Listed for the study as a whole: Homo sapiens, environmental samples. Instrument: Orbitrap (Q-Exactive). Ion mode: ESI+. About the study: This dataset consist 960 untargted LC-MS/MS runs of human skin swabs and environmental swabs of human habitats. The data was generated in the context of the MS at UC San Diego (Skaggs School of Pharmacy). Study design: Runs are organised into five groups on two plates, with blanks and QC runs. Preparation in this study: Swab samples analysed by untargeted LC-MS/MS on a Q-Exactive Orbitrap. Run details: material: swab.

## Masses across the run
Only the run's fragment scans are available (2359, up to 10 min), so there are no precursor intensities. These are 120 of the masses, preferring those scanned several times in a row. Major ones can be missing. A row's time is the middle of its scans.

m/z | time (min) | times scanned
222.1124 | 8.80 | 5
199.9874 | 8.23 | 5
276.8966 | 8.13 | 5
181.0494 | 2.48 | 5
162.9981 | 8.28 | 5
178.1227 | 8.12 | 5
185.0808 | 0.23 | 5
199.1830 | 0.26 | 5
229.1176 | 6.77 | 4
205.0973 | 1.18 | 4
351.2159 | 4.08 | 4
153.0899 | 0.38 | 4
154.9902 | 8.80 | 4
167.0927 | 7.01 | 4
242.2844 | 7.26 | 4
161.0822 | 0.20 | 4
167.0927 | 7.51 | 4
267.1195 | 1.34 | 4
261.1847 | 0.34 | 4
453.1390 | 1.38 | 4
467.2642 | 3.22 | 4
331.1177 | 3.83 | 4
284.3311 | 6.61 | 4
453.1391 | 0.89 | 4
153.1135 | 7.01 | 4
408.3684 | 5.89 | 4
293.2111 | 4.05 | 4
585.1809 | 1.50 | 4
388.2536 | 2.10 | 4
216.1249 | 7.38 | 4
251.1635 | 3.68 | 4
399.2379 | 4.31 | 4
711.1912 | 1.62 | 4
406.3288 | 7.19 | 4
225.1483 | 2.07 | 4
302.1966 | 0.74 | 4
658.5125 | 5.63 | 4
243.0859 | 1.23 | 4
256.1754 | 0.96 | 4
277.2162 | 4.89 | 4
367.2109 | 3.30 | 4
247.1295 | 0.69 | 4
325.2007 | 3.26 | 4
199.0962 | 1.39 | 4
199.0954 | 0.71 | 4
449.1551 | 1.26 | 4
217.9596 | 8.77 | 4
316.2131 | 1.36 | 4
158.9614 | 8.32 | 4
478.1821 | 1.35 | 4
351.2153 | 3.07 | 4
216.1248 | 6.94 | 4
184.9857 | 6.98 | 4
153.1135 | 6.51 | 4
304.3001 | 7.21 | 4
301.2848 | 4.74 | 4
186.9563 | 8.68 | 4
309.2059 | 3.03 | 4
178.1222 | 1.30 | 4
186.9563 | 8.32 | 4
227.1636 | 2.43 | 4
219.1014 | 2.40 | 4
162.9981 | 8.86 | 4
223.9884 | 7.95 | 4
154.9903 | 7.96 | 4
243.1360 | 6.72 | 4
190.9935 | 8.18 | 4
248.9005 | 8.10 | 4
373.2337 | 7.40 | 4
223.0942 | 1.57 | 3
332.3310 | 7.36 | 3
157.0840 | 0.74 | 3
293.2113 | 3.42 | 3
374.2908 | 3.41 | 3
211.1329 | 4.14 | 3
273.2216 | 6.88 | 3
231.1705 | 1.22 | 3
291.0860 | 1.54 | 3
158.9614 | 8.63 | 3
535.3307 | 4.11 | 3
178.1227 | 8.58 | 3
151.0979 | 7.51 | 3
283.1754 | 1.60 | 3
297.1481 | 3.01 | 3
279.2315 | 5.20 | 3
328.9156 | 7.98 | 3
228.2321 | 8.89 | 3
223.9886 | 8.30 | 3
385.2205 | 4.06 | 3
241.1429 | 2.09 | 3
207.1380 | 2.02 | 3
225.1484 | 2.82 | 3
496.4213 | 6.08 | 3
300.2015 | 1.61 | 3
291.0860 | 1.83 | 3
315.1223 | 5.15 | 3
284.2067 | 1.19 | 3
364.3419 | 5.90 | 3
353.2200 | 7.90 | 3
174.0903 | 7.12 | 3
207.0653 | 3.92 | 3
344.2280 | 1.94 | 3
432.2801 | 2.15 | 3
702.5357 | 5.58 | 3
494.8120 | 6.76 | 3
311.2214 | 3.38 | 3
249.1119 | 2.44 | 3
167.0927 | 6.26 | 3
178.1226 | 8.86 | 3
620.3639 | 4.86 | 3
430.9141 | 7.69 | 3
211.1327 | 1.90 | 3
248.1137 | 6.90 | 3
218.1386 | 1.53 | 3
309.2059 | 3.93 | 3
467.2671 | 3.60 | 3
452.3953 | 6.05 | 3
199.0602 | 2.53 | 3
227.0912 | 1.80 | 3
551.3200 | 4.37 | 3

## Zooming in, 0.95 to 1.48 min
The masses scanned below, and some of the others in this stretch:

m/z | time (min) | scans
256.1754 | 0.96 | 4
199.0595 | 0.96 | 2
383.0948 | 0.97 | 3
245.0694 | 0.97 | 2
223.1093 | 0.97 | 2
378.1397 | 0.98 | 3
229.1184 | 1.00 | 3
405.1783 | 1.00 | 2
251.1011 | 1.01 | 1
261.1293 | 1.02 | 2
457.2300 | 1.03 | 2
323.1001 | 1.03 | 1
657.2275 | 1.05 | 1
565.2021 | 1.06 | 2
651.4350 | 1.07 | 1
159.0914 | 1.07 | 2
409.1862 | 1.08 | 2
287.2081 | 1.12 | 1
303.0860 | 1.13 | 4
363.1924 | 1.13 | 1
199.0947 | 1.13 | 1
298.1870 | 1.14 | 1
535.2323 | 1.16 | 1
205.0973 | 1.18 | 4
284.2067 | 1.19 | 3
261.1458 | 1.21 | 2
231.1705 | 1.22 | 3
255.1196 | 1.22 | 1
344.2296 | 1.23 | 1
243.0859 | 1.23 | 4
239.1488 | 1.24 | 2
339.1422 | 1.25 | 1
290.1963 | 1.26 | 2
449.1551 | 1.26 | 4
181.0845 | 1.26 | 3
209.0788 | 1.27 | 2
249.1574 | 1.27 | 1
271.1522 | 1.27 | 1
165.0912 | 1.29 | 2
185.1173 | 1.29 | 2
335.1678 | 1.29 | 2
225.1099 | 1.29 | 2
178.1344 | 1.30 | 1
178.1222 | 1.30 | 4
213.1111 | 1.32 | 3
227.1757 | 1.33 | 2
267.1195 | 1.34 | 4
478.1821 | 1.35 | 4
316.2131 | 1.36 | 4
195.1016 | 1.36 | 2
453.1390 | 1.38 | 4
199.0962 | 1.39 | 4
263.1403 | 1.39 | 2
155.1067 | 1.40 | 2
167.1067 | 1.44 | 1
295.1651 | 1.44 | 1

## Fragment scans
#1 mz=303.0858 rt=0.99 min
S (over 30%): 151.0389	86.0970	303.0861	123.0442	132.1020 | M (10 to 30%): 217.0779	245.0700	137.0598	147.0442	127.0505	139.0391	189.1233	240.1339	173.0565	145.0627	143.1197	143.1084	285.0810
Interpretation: By mass alone: 139.0391 C7H7O3+, 132.1020 C6H14NO2+, 127.0505 C5H7N2O2+, 123.0442 C7H7O2+, 86.0970 C5H12N+.

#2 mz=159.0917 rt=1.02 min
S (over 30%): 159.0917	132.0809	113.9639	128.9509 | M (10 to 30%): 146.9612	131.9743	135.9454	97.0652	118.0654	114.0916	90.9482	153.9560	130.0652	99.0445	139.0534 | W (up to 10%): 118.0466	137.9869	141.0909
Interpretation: Likely formula C10H10N2 ([M+H]+, ion C10H11N2+). Some main peaks are unassigned, so the spectrum may be mixed.

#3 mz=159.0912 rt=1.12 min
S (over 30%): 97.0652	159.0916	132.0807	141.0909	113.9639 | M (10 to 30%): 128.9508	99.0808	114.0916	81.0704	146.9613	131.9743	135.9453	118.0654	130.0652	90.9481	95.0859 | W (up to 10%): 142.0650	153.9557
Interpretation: Tentative composition C10H11N2+. This scan alone may not settle the call. Some main peaks are unassigned, so the spectrum may be mixed.

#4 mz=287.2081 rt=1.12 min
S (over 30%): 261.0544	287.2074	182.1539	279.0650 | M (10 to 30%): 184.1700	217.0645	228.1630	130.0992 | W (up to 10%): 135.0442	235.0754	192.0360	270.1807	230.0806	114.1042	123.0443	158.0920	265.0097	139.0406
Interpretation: By mass alone: 158.0920 C6H12N3O2+.

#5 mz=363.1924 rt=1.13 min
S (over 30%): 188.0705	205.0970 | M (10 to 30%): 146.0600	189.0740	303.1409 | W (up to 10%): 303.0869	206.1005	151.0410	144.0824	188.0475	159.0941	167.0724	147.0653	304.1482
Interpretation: Tentative composition C19H27N2O5+. Confidence 0.73.
Annotated peaks:
205.0970: C11H13N2O2+
188.0705: C11H10NO2+
146.0600: C9H8NO+

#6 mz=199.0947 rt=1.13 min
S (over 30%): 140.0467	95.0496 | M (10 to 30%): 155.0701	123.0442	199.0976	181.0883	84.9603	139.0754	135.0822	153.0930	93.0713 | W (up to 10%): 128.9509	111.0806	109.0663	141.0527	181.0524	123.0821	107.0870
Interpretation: Tentative composition C8H16NaO4+. This ion alone may not settle the call. Some main peaks are unassigned, so the spectrum may be mixed.

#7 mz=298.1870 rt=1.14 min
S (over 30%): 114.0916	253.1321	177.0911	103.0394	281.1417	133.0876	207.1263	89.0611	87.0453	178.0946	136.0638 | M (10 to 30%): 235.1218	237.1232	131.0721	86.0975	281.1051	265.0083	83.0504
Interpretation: Ion formula C12H28NO7+; adduct and structure open. This scan alone may not settle the call.

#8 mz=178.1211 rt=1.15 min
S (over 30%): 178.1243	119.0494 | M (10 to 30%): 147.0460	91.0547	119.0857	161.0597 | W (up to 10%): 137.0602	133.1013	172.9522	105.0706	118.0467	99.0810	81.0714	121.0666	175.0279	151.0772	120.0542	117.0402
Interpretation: By mass alone: 133.1013 C10H13+, 119.0857 C9H11+, 99.0810 C6H11O+.

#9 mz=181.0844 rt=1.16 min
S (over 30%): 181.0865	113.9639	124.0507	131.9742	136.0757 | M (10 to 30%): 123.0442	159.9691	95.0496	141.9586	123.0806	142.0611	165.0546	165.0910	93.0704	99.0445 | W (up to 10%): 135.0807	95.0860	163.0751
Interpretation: Likely formula C10H12O3 ([M+H]+, ion C10H13O3+).

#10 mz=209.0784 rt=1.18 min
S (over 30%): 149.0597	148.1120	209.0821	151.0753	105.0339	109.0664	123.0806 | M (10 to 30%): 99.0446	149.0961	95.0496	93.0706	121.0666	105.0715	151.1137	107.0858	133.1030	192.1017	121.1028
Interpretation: By mass alone: 107.0858 C8H11+, 99.0446 C5H7O2+, 95.0496 C6H7O+, 93.0706 C7H9+.

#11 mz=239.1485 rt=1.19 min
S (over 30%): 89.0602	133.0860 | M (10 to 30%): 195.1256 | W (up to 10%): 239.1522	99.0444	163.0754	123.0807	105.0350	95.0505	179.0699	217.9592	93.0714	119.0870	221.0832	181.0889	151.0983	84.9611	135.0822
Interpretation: [M+H]+ of C10H22O6; a weak lead is pentaethylene glycol, OCCOCCOCCOCCOCCO or something close to it. This scan alone may not settle the call. Confidence 0.54.
Ranked candidates for C10H22O6 [M+H]+:
pentaethylene glycol, OCCOCCOCCOCCOCCO (0.39)
something else (0.61)
Annotated peaks:
133.0860: C6H13O3+
99.0444: C5H7O2+
89.0602: C4H9O2+

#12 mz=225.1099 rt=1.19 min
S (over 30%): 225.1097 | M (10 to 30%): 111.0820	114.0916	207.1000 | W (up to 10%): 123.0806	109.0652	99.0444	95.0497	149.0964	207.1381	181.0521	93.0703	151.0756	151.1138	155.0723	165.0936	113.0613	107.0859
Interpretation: Tentative composition C10H18NaO4+.

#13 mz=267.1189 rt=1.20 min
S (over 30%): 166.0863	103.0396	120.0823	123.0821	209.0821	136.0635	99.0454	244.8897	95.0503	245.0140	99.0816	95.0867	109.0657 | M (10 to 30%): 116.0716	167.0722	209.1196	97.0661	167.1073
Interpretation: By mass alone: 103.0396 C4H7O3+.

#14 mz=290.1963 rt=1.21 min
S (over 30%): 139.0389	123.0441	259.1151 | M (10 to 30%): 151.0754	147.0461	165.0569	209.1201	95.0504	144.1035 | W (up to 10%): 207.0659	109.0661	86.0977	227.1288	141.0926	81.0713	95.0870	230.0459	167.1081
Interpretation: Tentative composition C14H28NO5+. This scan alone may not settle the call. Confidence 0.80.
Annotated peaks:
227.1288: C12H19O4+
151.0754: C9H11O2+
139.0389: C7H7O3+
123.0441: C7H7O2+

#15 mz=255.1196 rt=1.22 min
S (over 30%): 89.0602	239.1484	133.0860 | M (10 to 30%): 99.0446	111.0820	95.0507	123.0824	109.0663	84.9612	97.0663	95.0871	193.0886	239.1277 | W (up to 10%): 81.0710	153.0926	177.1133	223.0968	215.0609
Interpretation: By mass alone: 133.0860 C6H13O3+, 99.0446 C5H7O2+, 89.0602 C4H9O2+.

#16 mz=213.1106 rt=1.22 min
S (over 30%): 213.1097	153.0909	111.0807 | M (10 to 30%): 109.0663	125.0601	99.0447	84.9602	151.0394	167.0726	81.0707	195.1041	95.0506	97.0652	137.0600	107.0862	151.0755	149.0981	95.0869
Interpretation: Tentative composition C9H18NaO4+. This spectrum alone may not be enough to confirm it.

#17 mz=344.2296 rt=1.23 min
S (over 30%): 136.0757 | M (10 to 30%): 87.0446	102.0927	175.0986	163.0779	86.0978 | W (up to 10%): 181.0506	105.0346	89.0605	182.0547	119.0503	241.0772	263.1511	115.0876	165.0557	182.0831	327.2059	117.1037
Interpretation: Ion formula C14H34NO8+; adduct and structure open. This scan alone may not settle the call. Confidence 0.91.
Annotated peaks:
175.0986: C11H13NO+•
89.0605: C4H9O2+
87.0446: C4H7O2+

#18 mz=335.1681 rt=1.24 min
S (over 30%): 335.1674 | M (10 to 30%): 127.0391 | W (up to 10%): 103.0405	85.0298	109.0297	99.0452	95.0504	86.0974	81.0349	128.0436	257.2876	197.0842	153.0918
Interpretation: By mass alone: 153.0918 C9H13O2+, 127.0391 C6H7O3+.

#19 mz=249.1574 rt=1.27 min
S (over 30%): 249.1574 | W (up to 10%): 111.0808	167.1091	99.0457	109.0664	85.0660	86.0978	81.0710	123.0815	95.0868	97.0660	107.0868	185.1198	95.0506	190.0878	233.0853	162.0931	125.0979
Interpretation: Ion formula C12H22N2NaO2+; adduct and structure open. This scan alone may not settle the call.

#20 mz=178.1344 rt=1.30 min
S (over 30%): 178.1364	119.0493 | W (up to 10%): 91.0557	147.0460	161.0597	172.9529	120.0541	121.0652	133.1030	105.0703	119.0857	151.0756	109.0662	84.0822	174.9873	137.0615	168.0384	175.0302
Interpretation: By mass alone: 121.0652 C8H9O+, 119.0857 C9H11+, 105.0703 C8H9+.

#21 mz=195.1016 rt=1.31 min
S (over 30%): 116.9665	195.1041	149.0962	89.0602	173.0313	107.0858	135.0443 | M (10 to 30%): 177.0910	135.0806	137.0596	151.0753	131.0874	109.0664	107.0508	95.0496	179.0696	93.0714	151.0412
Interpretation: Losses from the precursor: H2O to 177.0910, CH2O2 to 149.0962, C2H4O2 to 135.0806. By mass alone: 149.0962 C10H13O+, 135.0806 C9H11O+, 107.0858 C8H11+, 95.0496 C6H7O+, 89.0602 C4H9O2+.

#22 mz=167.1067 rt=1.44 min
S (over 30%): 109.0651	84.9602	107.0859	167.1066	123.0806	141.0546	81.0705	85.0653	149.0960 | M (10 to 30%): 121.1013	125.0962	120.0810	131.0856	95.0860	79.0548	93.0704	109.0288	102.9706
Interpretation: Losses from the precursor: H2O to 149.0960, 2 H2O to 131.0856, CH2O2 to 121.1013, C2H4O2 to 107.0859. By mass alone: 121.1013 C9H13+, 120.0810 C8H10N+, 109.0651 C7H9O+, 109.0288 C6H5O2+, 107.0859 C8H11+, 95.0860 C7H11+, 93.0704 C7H9+, 85.0653 C5H9O+, 81.0705 C6H9+, 79.0548 C6H7+.

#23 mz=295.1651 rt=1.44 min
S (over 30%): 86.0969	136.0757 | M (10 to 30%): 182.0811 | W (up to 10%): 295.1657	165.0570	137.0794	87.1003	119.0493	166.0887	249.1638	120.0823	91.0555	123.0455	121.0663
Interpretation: [M+H]+ of C15H22N2O4; probably Ile-Tyr, CCC(C)C(N)C(=O)NC(Cc1ccc(O)cc1)C(=O)O or a near isomer. Confidence 0.75. Likely class: Carboxylic acids and derivatives.
Annotated peaks:
295.1657: C15H23N2O4+ (precursor)
182.0811: C9H12NO3+
136.0757: C8H10NO+
119.0493: C8H7O+
86.0969: C5H12N+

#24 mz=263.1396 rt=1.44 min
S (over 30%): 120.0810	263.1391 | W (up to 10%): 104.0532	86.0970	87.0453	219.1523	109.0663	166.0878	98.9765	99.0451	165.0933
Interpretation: Likely formula C14H18N2O3 ([M+H]+, ion C14H19N2O3+). Confidence 0.87. Likely class: Carboxylic acids and derivatives.
Annotated peaks:
263.1391: C14H19N2O3+ (precursor)
120.0810: C8H10N+
86.0970: C5H12N+

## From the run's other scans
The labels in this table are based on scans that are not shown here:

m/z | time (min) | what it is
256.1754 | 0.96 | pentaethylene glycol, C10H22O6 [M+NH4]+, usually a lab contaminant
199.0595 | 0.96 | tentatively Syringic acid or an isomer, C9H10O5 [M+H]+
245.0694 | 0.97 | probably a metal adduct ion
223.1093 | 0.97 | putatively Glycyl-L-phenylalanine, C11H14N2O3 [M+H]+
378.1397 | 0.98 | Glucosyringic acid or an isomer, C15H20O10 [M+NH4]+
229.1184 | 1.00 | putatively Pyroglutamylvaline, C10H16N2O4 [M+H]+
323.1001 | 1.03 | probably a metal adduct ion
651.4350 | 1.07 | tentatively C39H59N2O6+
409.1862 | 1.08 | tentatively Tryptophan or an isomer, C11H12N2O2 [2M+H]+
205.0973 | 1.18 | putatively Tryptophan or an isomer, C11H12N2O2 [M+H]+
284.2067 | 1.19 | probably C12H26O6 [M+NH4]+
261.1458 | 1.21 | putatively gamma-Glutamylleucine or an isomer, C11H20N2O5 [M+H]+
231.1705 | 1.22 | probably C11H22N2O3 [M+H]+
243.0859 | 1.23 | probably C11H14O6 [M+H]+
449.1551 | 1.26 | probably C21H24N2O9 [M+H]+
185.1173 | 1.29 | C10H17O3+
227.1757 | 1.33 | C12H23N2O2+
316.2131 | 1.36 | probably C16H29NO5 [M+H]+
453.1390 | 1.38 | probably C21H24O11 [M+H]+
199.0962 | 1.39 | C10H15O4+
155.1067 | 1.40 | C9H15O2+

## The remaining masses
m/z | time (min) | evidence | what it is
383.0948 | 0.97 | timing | probably [M+Na]+ of the molecule that gives 378.1397 (Glucosyringic acid or an isomer)
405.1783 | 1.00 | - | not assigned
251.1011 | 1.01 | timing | probably [M+Na]+ of the molecule that gives 229.1184 (putatively Pyroglutamylvaline)
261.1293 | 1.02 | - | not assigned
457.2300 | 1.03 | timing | probably [2M+H]+ of the molecule that gives 229.1184 (putatively Pyroglutamylvaline)
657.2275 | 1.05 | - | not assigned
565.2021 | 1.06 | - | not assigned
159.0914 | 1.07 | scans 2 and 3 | probably C10H10N2 [M+H]+ (the spectrum may be mixed)
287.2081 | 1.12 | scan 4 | not assigned
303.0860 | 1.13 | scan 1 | not assigned
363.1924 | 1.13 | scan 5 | tentatively C19H27N2O5+
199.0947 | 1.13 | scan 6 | tentatively C8H16NaO4+ (the spectrum may be mixed)
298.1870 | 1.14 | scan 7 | probably C12H28NO7+
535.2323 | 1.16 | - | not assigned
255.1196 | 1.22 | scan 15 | not assigned
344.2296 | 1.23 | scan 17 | probably C14H34NO8+
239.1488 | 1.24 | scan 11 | tentatively pentaethylene glycol or an isomer, C10H22O6 [M+H]+, usually a lab contaminant
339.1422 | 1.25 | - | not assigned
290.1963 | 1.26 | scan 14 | tentatively C14H28NO5+
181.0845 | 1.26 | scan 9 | probably C10H12O3 [M+H]+
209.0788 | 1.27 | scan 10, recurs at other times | not assigned (perhaps background, or a peak's tail)
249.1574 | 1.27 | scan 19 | probably C12H22N2NaO2+
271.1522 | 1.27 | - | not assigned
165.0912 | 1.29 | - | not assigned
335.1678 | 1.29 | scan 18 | not assigned
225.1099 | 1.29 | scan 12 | tentatively C10H18NaO4+
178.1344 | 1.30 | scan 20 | not assigned
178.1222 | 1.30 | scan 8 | not assigned
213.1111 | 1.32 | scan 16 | tentatively C9H18NaO4+
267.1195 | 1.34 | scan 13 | not assigned
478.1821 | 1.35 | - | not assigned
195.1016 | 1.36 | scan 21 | not assigned
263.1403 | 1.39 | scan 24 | probably C14H18N2O3 [M+H]+
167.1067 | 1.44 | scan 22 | not assigned
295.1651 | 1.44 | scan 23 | likely Ile-Tyr or an isomer, C15H22N2O4 [M+H]+

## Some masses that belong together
- At 0.98 min, 2 masses probably come from one molecule, Glucosyringic acid or an isomer (C15H20O10): 378.1397 [M+NH4]+ and 383.0948 [M+Na]+.
- At 1.00 min, 3 masses probably come from one molecule, putatively Pyroglutamylvaline (C10H16N2O4): 229.1184 [M+H]+, 251.1011 [M+Na]+ and 457.2300 [2M+H]+.